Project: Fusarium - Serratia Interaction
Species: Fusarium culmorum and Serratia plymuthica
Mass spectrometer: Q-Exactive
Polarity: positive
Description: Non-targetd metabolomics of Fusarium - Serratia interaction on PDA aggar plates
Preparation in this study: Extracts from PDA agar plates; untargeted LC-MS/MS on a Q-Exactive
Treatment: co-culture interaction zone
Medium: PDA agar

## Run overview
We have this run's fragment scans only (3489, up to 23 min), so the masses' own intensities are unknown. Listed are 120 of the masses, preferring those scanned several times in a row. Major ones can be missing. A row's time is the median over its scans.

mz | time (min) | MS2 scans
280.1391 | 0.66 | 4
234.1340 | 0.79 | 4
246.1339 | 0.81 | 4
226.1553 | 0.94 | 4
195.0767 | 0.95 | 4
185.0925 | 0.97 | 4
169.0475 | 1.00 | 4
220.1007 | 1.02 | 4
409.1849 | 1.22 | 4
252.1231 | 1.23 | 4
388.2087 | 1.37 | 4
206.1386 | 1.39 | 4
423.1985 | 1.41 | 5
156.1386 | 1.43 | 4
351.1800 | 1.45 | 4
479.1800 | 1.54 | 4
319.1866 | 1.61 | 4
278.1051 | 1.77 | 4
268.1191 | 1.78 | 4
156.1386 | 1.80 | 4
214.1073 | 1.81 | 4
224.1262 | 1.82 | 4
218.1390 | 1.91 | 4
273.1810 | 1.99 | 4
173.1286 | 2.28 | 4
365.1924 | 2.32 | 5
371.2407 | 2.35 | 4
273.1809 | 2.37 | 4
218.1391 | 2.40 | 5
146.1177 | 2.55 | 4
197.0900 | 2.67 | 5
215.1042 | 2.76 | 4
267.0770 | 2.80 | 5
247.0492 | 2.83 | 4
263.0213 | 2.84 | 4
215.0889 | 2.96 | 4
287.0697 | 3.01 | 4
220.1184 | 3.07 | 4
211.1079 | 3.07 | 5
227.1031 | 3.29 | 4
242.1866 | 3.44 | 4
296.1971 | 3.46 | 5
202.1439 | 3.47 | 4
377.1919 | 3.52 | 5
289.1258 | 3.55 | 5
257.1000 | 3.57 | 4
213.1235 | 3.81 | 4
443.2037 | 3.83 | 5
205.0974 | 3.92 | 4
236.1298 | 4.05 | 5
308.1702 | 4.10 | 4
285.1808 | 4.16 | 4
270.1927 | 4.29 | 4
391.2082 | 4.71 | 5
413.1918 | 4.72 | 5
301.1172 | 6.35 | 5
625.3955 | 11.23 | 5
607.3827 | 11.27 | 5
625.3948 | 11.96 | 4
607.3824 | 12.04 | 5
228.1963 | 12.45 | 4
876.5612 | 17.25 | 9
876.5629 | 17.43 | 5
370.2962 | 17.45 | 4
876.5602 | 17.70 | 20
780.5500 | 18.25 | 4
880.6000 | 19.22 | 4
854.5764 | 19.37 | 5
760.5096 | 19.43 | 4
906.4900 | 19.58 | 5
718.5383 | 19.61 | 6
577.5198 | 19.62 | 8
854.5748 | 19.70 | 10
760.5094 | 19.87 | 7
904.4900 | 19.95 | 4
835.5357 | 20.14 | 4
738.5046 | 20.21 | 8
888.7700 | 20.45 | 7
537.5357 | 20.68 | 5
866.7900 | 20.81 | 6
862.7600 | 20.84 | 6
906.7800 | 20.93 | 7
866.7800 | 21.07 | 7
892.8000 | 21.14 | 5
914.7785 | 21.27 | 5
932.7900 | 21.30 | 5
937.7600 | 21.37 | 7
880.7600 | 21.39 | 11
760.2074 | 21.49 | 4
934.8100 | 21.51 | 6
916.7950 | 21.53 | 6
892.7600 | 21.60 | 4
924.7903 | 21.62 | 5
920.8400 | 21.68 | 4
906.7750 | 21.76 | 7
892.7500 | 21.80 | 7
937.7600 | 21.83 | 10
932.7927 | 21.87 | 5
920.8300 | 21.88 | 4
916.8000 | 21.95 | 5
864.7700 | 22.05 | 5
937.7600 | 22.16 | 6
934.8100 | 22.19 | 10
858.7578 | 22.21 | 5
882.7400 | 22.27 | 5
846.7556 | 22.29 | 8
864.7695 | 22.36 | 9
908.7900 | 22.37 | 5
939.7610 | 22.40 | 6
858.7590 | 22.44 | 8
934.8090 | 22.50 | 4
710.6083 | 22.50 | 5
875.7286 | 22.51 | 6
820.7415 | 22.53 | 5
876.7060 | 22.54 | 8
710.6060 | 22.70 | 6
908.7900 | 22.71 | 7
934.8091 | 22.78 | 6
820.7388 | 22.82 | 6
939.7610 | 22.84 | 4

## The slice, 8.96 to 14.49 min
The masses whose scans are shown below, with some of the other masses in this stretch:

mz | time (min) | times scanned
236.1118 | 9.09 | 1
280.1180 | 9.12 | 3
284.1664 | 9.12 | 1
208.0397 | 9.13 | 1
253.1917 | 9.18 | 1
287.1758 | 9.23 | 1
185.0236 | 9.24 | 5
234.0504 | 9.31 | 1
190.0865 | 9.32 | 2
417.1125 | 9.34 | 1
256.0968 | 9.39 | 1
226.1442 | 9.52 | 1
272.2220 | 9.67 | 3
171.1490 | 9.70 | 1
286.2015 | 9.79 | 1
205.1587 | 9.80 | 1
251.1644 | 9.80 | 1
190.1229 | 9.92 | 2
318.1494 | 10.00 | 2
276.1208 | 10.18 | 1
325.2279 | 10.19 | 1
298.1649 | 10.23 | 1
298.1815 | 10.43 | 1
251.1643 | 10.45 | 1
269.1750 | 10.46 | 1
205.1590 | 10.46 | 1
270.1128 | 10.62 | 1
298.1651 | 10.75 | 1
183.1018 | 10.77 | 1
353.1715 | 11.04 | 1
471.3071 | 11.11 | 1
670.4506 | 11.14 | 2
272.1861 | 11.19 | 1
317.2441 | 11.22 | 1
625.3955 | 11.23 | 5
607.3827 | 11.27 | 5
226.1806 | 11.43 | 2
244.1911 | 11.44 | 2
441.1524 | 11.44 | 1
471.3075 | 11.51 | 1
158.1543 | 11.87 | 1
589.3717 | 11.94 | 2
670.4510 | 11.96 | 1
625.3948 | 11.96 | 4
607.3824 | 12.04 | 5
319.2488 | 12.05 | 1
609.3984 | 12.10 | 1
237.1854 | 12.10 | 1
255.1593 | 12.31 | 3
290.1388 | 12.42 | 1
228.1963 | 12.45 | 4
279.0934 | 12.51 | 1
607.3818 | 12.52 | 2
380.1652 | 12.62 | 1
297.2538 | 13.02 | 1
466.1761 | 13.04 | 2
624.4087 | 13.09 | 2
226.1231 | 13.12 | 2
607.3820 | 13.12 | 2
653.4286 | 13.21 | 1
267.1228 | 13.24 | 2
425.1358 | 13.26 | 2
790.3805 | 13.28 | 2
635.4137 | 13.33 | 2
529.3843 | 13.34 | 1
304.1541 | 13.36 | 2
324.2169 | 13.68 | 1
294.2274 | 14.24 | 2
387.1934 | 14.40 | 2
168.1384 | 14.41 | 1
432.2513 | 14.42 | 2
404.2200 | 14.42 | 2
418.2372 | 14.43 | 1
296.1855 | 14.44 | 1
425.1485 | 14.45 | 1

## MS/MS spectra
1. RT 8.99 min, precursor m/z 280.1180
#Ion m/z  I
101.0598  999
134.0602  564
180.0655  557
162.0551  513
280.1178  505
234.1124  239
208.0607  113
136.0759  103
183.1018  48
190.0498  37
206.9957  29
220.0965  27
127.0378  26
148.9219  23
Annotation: The ion is C14H18NO5+.
Assigned peaks: 101.0598: C5H9O2+ | 134.0602: C8H8NO+ | 136.0759: C8H10NO+ | 162.0551: C9H8NO2+ | 180.0655: C9H10NO3+ | 183.1018: C10H15O3+ (C4H3NO2 lost) | 208.0607: C10H10NO4+ (C4H8O lost) | 234.1124: C13H16NO3+ (CH2O2 lost) | 280.1178: C14H18NO5+ precursor

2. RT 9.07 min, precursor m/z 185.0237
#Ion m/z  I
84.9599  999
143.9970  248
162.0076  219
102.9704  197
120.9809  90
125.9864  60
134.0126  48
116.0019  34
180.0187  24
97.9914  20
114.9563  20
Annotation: Probably not a sample metabolite as such: calcium adduct ion, CaC5H9N2O3+.

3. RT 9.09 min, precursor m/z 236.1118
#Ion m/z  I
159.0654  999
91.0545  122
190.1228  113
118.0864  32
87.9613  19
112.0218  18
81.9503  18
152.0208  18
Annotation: [M+NH4]+ of C9H14O6, probably triacetin, CC(=O)OCC(COC(C)=O)OC(C)=O.
Assigned peaks: 91.0545: C7H7+ | 159.0654: C7H11O4+ (C2H7NO2 lost)
Possible structures for C9H14O6 [M+NH4]+ (probability): triacetin, CC(=O)OCC(COC(C)=O)OC(C)=O, p=86% | 1,1-diacetyloxypropan-2-yl acetate, CC(=O)OC(C)C(OC(C)=O)OC(C)=O, p=4% | not listed, p=10%

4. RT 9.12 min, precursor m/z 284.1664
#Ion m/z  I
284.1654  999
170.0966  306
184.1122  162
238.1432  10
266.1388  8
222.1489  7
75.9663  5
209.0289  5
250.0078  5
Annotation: Tentative composition C18H22NO2+.
Assigned peaks: 170.0966: C12H12N+ | 184.1122: C13H14N+ | 284.1654: C18H22NO2+ precursor

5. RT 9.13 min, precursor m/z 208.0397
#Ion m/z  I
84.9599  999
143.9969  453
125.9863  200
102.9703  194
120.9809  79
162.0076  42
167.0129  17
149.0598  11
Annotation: Probably not a sample metabolite as such: calcium adduct ion, CaC7H10N3O2+.

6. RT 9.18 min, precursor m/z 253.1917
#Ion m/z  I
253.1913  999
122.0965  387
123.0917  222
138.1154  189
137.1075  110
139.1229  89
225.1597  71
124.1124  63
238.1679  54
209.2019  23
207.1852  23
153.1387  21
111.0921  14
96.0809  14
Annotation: C14H25N2O2+; most likely C14H24N2O2 as [M+H]+. No structure assigned.
Assigned peaks: 122.0965: C8H12N+ | 123.0917: C7H11N2+ | 124.1124: C8H14N+ | 137.1075: C8H13N2+ | 139.1229: C8H15N2+ | 153.1387: C9H17N2+ | 207.1852: C13H23N2+ (CH2O2 lost) | 209.2019: C13H25N2+ (CO2 lost) | 225.1597: C12H21N2O2+ (C2H4 lost) | 238.1679: C13H22N2O2+• | 253.1913: C14H25N2O2+ precursor

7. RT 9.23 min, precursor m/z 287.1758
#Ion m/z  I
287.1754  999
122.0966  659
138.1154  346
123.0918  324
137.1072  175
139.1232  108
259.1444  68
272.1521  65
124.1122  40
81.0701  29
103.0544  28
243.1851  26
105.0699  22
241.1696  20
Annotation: C17H23N2O2+; most likely C17H22N2O2 as [M+H]+. No structure assigned.
Assigned peaks: 81.0701: C6H9+ | 103.0544: C8H7+ | 122.0966: C8H12N+ | 123.0918: C7H11N2+ | 124.1122: C8H14N+ | 137.1072: C8H13N2+ | 139.1232: C8H15N2+ | 259.1444: C15H19N2O2+ (C2H4 lost) | 287.1754: C17H23N2O2+ precursor

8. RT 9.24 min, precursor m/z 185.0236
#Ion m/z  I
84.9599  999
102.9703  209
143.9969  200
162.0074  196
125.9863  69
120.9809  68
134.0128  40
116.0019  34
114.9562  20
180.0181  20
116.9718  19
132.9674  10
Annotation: Probably not a sample metabolite as such: calcium adduct ion, CaC5H9N2O3+.

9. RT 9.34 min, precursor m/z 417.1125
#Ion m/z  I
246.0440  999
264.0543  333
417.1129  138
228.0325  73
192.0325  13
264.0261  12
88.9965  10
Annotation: Formula candidates: C20H21N2O6S+ 0.34.

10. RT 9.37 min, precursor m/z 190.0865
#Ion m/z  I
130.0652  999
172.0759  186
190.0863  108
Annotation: C11H12NO2+; most likely C11H11NO2 as [M+H]+. No structure assigned.
Assigned peaks: 130.0652: C9H8N+ (C2H4O2 lost) | 172.0759: C11H10NO+ (H2O lost) | 190.0863: C11H12NO2+ precursor

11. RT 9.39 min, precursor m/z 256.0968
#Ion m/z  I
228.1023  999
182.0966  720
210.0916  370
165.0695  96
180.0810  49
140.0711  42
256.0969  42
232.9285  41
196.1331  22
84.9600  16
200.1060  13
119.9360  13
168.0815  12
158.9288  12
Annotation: C15H14NO3+; most likely C15H13NO3 as [M+H]+. No structure assigned.
Assigned peaks: 140.0711: C7H10NO2+ | 165.0695: C13H9+ (C2H5NO3 lost) | 180.0810: C13H10N+ (C2H4O3 lost) | 182.0966: C13H12N+ (C2H2O3 lost) | 210.0916: C14H12NO+ (CH2O2 lost) | 228.1023: C14H14NO2+ (CO lost) | 256.0969: C15H14NO3+ precursor
Possible structures for C15H13NO3 [M+H]+ (probability): O=Cc1ccc2n1C(Cc1ccccc1)C(=O)OC2, p=31% | not listed, p=69%

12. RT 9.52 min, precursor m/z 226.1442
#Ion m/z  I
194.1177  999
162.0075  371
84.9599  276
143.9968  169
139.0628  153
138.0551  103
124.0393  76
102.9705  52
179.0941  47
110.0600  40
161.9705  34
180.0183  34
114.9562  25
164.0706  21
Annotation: C12H20NO3+; most likely C12H19NO3 as [M+H]+. No structure assigned.
Assigned peaks: 110.0600: C6H8NO+ | 124.0393: C6H6NO2+ | 138.0551: C7H8NO2+ (C5H12O lost) | 139.0628: C7H9NO2+• | 194.1177: C11H16NO2+ (CH4O lost)

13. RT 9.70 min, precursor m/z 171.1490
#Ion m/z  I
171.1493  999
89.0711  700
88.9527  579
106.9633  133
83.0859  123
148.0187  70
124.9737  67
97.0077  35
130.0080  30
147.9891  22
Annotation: C9H19N2O+; most likely C9H18N2O as [M+H]+. No structure assigned.
Assigned peaks: 83.0859: C6H11+ (C3H8N2O lost) | 89.0711: C3H9N2O+ (C6H10 lost) | 171.1493: C9H19N2O+ precursor

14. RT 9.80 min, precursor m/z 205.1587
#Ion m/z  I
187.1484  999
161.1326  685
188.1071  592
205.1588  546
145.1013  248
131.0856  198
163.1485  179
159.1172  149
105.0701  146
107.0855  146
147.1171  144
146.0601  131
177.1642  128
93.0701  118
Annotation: The ion is C14H21O+.
Assigned peaks: 93.0701: C7H9+ | 105.0701: C8H9+ | 107.0855: C8H11+ (C6H10O lost) | 131.0856: C10H11+ (C4H10O lost) | 145.1013: C11H13+ (C3H8O lost) | 147.1171: C11H15+ (C3H6O lost) | 159.1172: C12H15+ (C2H6O lost) | 161.1326: C12H17+ (C2H4O lost) | 163.1485: C12H19+ (C2H2O lost) | 177.1642: C13H21+ (CO lost) | 187.1484: C14H19+ (H2O lost) | 205.1588: C14H21O+ precursor

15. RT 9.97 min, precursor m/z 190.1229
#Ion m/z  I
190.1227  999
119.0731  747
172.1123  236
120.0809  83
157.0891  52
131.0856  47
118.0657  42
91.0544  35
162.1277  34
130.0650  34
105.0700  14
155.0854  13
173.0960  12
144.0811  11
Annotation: The ion is C12H16NO+.
Assigned peaks: 91.0544: C7H7+ (C5H9NO lost) | 118.0657: C8H8N+ (C4H8O lost) | 119.0731: C8H9N+• | 120.0809: C8H10N+ (C4H6O lost) | 130.0650: C9H8N+ (C3H8O lost) | 131.0856: C10H11+ (C2H5NO lost) | 162.1277: C11H16N+ (CO lost) | 172.1123: C12H14N+ (H2O lost) | 190.1227: C12H16NO+ precursor
Possible structures for C12H17NO2 [M+H-H2O]+ (probability): CC(=O)C(C)NCC(O)c1ccccc1 (in silico), p=16% | not listed, p=84%

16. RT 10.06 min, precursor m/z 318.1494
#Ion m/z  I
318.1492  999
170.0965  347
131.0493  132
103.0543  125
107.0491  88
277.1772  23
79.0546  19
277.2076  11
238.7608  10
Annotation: C21H20NO2+; most likely C21H20NO2 as [M]+. No structure assigned.
Assigned peaks: 79.0546: C6H7+ | 103.0543: C8H7+ | 107.0491: C7H7O+ | 131.0493: C9H7O+ | 170.0965: C12H12N+ | 318.1492: C21H20NO2+ precursor
Possible structures for C21H20NO2 [M]+ (probability): O=C(O)C(Cc1ccccc1)[n+]1ccc(Cc2ccccc2)cc1 (in silico), p=15% | O=C(O)C(Cc1ccccc1)[n+]1cccc(Cc2ccccc2)c1 (in silico), p=5% | not listed, p=80%

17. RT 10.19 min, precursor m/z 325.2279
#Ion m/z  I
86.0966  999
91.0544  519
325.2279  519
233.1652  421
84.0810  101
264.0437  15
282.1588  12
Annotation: C21H29N2O, seen as [M]+; assigned to Denatonium, CC[N+](CC)(CC(=O)Nc1c(C)cccc1C)Cc1ccccc1.
Assigned peaks: 84.0810: C5H10N+ | 86.0966: C5H12N+ | 91.0544: C7H7+ benzyl/tropylium | 233.1652: C14H21N2O+ (C7H8 lost) | 325.2279: C21H29N2O+ precursor
Possible structures for C21H29N2O [M]+ (probability): Denatonium, CC[N+](CC)(CC(=O)Nc1c(C)cccc1C)Cc1ccccc1, p=90% | not listed, p=10%

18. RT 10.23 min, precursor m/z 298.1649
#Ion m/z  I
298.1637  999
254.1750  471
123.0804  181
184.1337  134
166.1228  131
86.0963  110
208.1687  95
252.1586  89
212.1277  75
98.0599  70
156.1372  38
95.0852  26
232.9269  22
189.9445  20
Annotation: The ion is C15H24NO5+.
Assigned peaks: 86.0963: C5H12N+ | 95.0852: C7H11+ | 98.0599: C5H8NO+ | 123.0804: C8H11O+ | 166.1228: C10H16NO+ | 184.1337: C10H18NO2+ | 208.1687: C13H22NO+ (C2H2O4 lost) | 212.1277: C11H18NO3+ (C4H6O2 lost) | 252.1586: C14H22NO3+ (CH2O2 lost) | 254.1750: C14H24NO3+ (CO2 lost) | 298.1637: C15H24NO5+ precursor

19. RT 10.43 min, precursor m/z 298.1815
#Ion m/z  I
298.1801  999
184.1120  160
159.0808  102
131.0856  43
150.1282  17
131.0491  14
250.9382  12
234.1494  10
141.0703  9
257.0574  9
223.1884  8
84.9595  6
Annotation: The ion is C19H24NO2+.
Assigned peaks: 131.0491: C9H7O+ | 131.0856: C10H11+ | 141.0703: C11H9+ | 150.1282: C10H16N+ | 159.0808: C11H11O+ | 184.1120: C13H14N+ | 234.1494: C14H20NO2+ (C5H4 lost) | 298.1801: C19H24NO2+ precursor

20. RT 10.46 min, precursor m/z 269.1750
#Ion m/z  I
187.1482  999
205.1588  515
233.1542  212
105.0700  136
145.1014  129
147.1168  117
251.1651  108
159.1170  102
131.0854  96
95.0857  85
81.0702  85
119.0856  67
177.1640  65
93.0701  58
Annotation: C15H25O4+; most likely C15H24O4 as [M+H]+. No structure assigned.
Assigned peaks: 81.0702: C6H9+ | 93.0701: C7H9+ | 95.0857: C7H11+ | 105.0700: C8H9+ | 119.0856: C9H11+ | 131.0854: C10H11+ | 145.1014: C11H13+ | 147.1168: C11H15+ | 159.1170: C12H15+ | 177.1640: C13H21+ (C2H4O4 lost) | 187.1482: C14H19+ | 205.1588: C14H21O+ (CH2O2 + H2O lost) | 233.1542: C15H21O2+ (2 H2O lost) | 251.1651: C15H23O3+ (H2O lost)

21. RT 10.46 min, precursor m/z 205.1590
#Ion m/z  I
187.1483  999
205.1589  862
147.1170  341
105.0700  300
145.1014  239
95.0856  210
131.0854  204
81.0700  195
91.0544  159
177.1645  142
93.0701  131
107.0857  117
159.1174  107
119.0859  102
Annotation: The ion is C14H21O+.
Assigned peaks: 81.0700: C6H9+ | 91.0544: C7H7+ | 93.0701: C7H9+ | 95.0856: C7H11+ | 105.0700: C8H9+ | 107.0857: C8H11+ (C6H10O lost) | 119.0859: C9H11+ (C5H10O lost) | 131.0854: C10H11+ (C4H10O lost) | 145.1014: C11H13+ (C3H8O lost) | 147.1170: C11H15+ (C3H6O lost) | 159.1174: C12H15+ (C2H6O lost) | 177.1645: C13H21+ (CO lost) | 187.1483: C14H19+ (H2O lost) | 205.1589: C14H21O+ precursor

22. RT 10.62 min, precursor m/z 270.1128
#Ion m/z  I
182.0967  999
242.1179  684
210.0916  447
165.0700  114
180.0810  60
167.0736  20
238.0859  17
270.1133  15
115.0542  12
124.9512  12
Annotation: C16H16NO3+; most likely C16H15NO3 as [M+H]+. No structure assigned.
Assigned peaks: 165.0700: C13H9+ | 180.0810: C13H10N+ (C3H6O3 lost) | 182.0967: C13H12N+ (C3H4O3 lost) | 210.0916: C14H12NO+ (C2H4O2 lost) | 242.1179: C15H16NO2+ (CO lost) | 270.1133: C16H16NO3+ precursor

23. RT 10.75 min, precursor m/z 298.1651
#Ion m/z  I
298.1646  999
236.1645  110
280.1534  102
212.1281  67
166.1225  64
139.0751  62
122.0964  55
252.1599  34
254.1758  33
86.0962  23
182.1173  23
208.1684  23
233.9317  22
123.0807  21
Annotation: C15H24NO5+; most likely C15H23NO5 as [M+H]+. No structure assigned.
Assigned peaks: 86.0962: C5H12N+ | 122.0964: C8H12N+ | 123.0807: C8H11O+ | 139.0751: C8H11O2+ | 166.1225: C10H16NO+ | 182.1173: C10H16NO2+ | 208.1684: C13H22NO+ (C2H2O4 lost) | 212.1281: C11H18NO3+ (C4H6O2 lost) | 236.1645: C14H22NO2+ (CH2O3 lost) | 252.1599: C14H22NO3+ (CH2O2 lost) | 254.1758: C14H24NO3+ (CO2 lost) | 280.1534: C15H22NO4+ (H2O lost) | 298.1646: C15H24NO5+ precursor

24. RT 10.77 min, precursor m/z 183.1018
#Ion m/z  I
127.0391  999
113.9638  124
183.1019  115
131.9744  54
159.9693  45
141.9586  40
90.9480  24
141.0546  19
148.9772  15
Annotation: C10H15O3+; most likely C10H14O3 as [M+H]+. No structure assigned. This scan alone may not settle the call.
Assigned peaks: 127.0391: C6H7O3+ (C4H8 lost) | 183.1019: C10H15O3+ precursor

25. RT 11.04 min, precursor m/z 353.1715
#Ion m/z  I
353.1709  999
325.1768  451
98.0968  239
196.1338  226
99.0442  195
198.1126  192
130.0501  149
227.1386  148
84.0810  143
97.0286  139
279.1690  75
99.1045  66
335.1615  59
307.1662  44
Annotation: Mass differences fit H2O to 335.1615, CO to 325.1768. Formula candidates: C17H25N2O6+ 0.74. If right, neutral C17H24N2O6, [M+H]+. If C17H25N2O6+: assigned product ions: 335.1615 C17H23N2O5+, 325.1768 C16H25N2O5+, 307.1662 C16H23N2O4+, 279.1690 C15H23N2O3+, 227.1386 C11H19N2O3+, 198.1126 C10H16NO3+, 196.1338 C11H18NO2+, 130.0501 C5H8NO3+, 99.0442 C5H7O2+, 98.0968 C6H12N+, 97.0286 C5H5O2+, 84.0810 C5H10N+.

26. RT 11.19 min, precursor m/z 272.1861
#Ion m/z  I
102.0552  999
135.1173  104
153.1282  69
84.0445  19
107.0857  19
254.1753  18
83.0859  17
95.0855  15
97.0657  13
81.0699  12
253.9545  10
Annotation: 3-hydroxy-C10-homoserine lactone, C14H25NO4, [M+H]+, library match (level 2). SMILES CCCCCCCC(O)CC(=O)NC1CCOC1=O.
Assigned peaks: 81.0699: C6H9+ | 83.0859: C6H11+ | 84.0445: C4H6NO+ | 95.0855: C7H11+ | 97.0657: C6H9O+ | 102.0552: C4H8NO2+ from *NC1CCOC1=O | 107.0857: C8H11+ | 135.1173: C10H15+ | 153.1282: C10H17O+ | 254.1753: C14H24NO3+ (H2O lost)

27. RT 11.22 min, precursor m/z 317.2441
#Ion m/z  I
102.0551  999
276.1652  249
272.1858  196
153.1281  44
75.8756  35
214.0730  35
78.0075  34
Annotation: Mass differences fit C2H7N to 272.1858. Small ions: 102.0551 C4H8NO2+. Formula candidates: C16H33N2O4+ 0.44.

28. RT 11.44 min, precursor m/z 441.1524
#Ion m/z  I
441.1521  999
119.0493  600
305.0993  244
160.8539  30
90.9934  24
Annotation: The ion is C22H26NaO8+.
Assigned peaks: 119.0493: C8H7O+ | 305.0993: C14H18NaO6+ | 441.1521: C22H26NaO8+ precursor
Possible structures for C22H26O8 [M+Na]+ (probability): Cc1ccccc1C(=O)Oc1ccc(CCOC2OC(CO)C(O)C(O)C2O)cc1, p=26% | Cc1ccc(C(=O)Oc2ccc(CCOC3OC(CO)C(O)C(O)C3O)cc2)cc1, p=5% | not listed, p=69%

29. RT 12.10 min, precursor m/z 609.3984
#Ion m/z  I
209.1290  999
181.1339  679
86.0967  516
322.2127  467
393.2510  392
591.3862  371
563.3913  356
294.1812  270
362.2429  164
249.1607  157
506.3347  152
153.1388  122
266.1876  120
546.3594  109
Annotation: Tentative composition C30H53N6O7+.
Assigned peaks: 86.0967: C5H12N+ | 153.1388: C9H17N2+ | 181.1339: C10H17N2O+ | 209.1290: C11H17N2O2+ | 249.1607: C14H21N2O2+ | 266.1876: C14H24N3O2+ | 294.1812: C15H24N3O3+ | 322.2127: C17H28N3O3+ | 393.2510: C20H33N4O4+ | 506.3347: C26H44N5O5+ | 563.3913: C29H51N6O5+ (CH2O2 lost) | 591.3862: C30H51N6O6+ (H2O lost)

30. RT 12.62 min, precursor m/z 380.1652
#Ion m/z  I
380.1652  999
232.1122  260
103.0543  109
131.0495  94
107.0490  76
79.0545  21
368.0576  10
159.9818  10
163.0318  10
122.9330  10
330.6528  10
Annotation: C26H22NO2+; most likely C26H22NO2 as [M]+. No structure assigned.
Assigned peaks: 79.0545: C6H7+ | 103.0543: C8H7+ | 107.0490: C7H7O+ | 131.0495: C9H7O+ | 232.1122: C17H14N+ | 380.1652: C26H22NO2+ precursor
Possible structures for C26H22NO2 [M]+ (probability): O=C(O)C(Cc1ccccc1)[n+]1cc(-c2ccccc2)cc(-c2ccccc2)c1 (in silico), p=7% | O=C(O)C(Cc1ccccc1)[n+]1c(-c2ccccc2)cccc1-c1ccccc1 (in silico), p=5% | not listed, p=88%

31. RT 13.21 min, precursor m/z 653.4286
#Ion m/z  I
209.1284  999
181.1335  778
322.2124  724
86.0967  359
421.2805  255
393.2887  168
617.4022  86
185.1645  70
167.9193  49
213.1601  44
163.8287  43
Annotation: Small ions: 86.0967 C5H12N+. Formula candidates: C35H62N2O7P+ 0.10.

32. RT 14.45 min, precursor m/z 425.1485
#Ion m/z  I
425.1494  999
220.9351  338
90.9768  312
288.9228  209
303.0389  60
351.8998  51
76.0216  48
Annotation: Tentative composition C21H26KN2O5+. Another ion of the same compound would help confirm this.

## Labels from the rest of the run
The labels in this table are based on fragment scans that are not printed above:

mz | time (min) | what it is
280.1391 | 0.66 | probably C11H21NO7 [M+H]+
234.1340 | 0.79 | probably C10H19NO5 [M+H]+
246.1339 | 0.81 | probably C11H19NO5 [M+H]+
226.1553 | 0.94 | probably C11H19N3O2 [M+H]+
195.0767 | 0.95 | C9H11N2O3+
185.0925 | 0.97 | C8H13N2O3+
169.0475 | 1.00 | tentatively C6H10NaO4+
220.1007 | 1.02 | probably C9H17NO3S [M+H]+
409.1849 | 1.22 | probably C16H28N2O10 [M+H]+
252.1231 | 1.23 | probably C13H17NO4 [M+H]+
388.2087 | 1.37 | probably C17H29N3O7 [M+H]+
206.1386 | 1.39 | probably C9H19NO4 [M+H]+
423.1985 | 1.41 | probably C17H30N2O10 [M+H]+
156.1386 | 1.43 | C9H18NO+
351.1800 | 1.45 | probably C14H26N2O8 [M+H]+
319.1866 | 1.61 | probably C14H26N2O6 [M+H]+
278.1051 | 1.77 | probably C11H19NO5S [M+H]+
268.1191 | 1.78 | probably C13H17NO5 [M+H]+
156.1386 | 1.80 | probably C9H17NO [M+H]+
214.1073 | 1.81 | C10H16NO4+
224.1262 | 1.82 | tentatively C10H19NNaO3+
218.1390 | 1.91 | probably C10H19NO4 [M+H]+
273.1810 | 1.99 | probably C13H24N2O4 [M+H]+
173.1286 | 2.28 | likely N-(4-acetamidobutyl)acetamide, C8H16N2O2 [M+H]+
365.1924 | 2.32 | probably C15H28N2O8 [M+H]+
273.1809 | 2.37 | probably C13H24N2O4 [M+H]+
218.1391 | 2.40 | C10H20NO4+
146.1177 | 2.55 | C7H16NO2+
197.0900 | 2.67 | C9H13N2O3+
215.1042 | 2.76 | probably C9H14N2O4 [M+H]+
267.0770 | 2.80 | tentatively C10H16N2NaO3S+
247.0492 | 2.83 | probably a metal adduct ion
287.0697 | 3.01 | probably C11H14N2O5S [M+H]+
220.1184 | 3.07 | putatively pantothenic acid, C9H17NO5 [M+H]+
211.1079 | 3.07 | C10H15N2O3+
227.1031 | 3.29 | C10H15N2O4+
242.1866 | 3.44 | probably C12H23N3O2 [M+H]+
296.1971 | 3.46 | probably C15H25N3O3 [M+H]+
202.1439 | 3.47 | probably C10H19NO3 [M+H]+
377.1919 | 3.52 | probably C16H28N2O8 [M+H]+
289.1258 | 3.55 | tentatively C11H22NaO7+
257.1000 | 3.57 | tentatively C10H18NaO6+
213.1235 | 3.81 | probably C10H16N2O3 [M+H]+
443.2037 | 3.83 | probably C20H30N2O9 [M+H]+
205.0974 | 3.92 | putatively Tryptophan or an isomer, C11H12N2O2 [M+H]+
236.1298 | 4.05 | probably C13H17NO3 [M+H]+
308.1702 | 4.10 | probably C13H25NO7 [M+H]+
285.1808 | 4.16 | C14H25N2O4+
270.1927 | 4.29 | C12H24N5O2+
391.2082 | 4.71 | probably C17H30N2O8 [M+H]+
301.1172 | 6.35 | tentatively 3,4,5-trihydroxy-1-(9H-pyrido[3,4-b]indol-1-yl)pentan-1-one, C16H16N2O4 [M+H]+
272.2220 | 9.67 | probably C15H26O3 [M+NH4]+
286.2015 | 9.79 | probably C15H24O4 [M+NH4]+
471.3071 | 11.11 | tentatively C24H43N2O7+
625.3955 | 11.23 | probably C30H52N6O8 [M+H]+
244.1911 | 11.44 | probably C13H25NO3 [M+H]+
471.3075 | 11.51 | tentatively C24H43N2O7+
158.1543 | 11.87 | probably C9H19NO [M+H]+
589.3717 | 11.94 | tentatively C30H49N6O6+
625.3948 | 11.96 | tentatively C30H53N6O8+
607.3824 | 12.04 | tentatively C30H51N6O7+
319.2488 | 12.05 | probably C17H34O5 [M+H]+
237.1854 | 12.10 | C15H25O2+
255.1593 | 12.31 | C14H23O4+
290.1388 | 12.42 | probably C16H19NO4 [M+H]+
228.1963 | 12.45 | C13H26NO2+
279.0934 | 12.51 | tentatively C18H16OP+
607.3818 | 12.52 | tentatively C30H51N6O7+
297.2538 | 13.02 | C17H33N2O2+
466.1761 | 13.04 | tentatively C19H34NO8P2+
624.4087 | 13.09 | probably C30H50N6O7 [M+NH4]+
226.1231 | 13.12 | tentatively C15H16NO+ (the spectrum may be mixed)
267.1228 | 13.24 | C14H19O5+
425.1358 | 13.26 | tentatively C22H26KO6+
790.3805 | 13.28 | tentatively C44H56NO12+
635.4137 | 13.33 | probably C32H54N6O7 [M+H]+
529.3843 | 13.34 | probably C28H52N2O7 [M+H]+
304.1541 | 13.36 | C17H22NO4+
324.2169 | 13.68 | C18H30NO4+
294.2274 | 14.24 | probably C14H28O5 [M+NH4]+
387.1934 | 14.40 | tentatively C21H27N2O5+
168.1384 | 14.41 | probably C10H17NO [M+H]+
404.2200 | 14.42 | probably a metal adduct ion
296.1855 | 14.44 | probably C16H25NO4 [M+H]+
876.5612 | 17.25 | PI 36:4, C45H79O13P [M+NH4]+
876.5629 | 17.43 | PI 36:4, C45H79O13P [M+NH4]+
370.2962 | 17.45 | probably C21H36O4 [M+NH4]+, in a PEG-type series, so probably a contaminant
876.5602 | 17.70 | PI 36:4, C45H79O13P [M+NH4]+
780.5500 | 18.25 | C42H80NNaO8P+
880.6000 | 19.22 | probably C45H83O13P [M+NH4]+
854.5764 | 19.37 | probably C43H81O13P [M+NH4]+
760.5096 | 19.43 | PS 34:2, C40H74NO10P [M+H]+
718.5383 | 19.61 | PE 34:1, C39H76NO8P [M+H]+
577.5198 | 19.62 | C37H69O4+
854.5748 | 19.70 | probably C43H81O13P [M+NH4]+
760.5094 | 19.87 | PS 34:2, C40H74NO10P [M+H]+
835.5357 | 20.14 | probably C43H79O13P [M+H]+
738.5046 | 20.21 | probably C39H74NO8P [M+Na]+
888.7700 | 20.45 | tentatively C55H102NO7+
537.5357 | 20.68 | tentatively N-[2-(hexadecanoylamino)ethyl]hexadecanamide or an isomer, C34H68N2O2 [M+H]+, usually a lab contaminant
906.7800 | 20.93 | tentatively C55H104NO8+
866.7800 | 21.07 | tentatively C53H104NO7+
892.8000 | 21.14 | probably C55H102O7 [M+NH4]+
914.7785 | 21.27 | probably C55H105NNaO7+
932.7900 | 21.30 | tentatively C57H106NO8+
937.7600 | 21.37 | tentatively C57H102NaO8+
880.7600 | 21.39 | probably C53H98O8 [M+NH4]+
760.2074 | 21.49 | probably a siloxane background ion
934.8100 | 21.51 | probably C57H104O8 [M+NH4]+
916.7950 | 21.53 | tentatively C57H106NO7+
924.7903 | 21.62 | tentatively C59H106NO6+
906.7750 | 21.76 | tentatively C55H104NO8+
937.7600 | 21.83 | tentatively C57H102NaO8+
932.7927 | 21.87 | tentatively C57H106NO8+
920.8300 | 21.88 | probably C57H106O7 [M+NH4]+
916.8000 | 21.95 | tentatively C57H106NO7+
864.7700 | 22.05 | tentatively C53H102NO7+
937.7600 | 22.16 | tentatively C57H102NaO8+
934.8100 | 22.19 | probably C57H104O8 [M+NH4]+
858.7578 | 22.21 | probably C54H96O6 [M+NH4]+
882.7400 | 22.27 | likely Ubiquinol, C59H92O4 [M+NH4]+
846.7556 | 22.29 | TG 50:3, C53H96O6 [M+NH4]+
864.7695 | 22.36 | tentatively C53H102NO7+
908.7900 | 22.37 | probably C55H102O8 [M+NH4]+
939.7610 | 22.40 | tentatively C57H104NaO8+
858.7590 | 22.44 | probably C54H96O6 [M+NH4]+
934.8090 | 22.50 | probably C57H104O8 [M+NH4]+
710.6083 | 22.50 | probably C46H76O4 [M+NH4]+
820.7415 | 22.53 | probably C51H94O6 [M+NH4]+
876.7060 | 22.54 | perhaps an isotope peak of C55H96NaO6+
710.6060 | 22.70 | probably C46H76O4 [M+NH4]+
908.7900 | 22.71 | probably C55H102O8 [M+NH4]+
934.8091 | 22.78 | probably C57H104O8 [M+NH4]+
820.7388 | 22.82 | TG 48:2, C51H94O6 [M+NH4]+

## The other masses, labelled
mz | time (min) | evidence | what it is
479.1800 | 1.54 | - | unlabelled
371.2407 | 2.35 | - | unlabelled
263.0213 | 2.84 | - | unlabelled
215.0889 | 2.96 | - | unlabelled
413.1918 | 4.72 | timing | probably [M+Na]+ of the molecule that gives 391.2082 (C17H30N2O8)
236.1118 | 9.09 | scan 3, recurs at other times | likely triacetin, C9H14O6 [M+NH4]+ (perhaps background, or a peak's tail)
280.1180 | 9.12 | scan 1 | C14H18NO5+
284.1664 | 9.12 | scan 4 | tentatively C18H22NO2+
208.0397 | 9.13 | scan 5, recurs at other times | probably a calcium adduct ion (perhaps background, or a peak's tail)
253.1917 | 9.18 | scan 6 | probably C14H24N2O2 [M+H]+
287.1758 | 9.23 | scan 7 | probably C17H22N2O2 [M+H]+
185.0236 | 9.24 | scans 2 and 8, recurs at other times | probably a calcium adduct ion (perhaps background, or a peak's tail)
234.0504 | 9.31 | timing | probably [M+2Na-H]+ of the molecule that gives 190.0865 (C11H11NO2)
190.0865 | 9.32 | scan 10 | probably C11H11NO2 [M+H]+
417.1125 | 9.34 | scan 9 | unlabelled
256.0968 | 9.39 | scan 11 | probably C15H13NO3 [M+H]+
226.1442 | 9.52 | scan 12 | probably C12H19NO3 [M+H]+
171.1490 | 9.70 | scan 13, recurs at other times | probably C9H18N2O [M+H]+ (perhaps background, or a peak's tail)
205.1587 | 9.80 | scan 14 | C14H21O+
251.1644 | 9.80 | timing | probably [M+H-H2O]+ of the molecule that gives 286.2015 (C15H24O4)
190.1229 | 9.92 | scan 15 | C12H16NO+
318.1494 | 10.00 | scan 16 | probably C21H20NO2 [M]+
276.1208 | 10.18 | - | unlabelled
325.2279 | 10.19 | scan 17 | Denatonium, C21H29N2O [M]+, usually a lab contaminant
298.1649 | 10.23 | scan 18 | C15H24NO5+
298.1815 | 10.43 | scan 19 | C19H24NO2+
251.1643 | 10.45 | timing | probably [M+H-H2O]+ of the molecule that gives 269.1750 (C15H24O4)
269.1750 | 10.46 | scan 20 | probably C15H24O4 [M+H]+
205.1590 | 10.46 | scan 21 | C14H21O+
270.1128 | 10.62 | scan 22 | probably C16H15NO3 [M+H]+
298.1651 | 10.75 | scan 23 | probably C15H23NO5 [M+H]+
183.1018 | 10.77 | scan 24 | probably C10H14O3 [M+H]+
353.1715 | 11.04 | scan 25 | unlabelled
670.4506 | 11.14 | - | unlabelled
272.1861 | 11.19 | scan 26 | putatively 3-hydroxy-C10-homoserine lactone, C14H25NO4 [M+H]+
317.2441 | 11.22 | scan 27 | unlabelled
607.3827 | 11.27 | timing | probably [M+H-H2O]+ of the molecule that gives 625.3955 (C30H52N6O8)
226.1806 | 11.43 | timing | probably [M+H-H2O]+ of the molecule that gives 244.1911 (C13H25NO3)
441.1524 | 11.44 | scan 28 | C22H26NaO8+
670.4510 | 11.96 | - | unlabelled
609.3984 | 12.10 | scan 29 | tentatively C30H53N6O7+
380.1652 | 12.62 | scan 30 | probably C26H22NO2 [M]+
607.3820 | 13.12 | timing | probably [M+H]+ of the molecule that gives 624.4087 (C30H50N6O7)
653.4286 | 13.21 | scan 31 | unlabelled
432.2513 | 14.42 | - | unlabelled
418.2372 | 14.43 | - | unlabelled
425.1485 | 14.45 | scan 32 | tentatively C21H26KN2O5+
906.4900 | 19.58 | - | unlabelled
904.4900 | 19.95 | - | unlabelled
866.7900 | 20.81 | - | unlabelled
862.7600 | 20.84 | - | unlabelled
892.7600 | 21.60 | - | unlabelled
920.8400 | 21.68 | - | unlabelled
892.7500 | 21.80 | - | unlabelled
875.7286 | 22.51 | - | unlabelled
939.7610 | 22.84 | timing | probably [M+Na]+ of the molecule that gives 934.8091 (C57H104O8)

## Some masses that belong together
- At 4.71 min, 2 masses probably come from one molecule, C17H30N2O8: 391.2082 [M+H]+ and 413.1918 [M+Na]+.
- At 9.32 min, 2 masses probably come from one molecule, C11H11NO2: 190.0865 [M+H]+ and 234.0504 [M+2Na-H]+.
- At 9.79 min, 2 masses probably come from one molecule, C15H24O4: 286.2015 [M+NH4]+ and 251.1644 [M+H-H2O]+.
- At 10.46 min, 2 masses probably come from one molecule, C15H24O4: 269.1750 [M+H]+ and 251.1643 [M+H-H2O]+.
- At 11.23 min, 2 masses probably come from one molecule, C30H52N6O8: 625.3955 [M+H]+ and 607.3827 [M+H-H2O]+.
- At 11.44 min, 2 masses probably come from one molecule, C13H25NO3: 244.1911 [M+H]+ and 226.1806 [M+H-H2O]+.
- At 13.09 min, 2 masses probably come from one molecule, C30H50N6O7: 624.4087 [M+NH4]+ and 607.3820 [M+H]+.
- At 22.78 min, 2 masses probably come from one molecule, C57H104O8: 934.8091 [M+NH4]+ and 939.7610 [M+Na]+.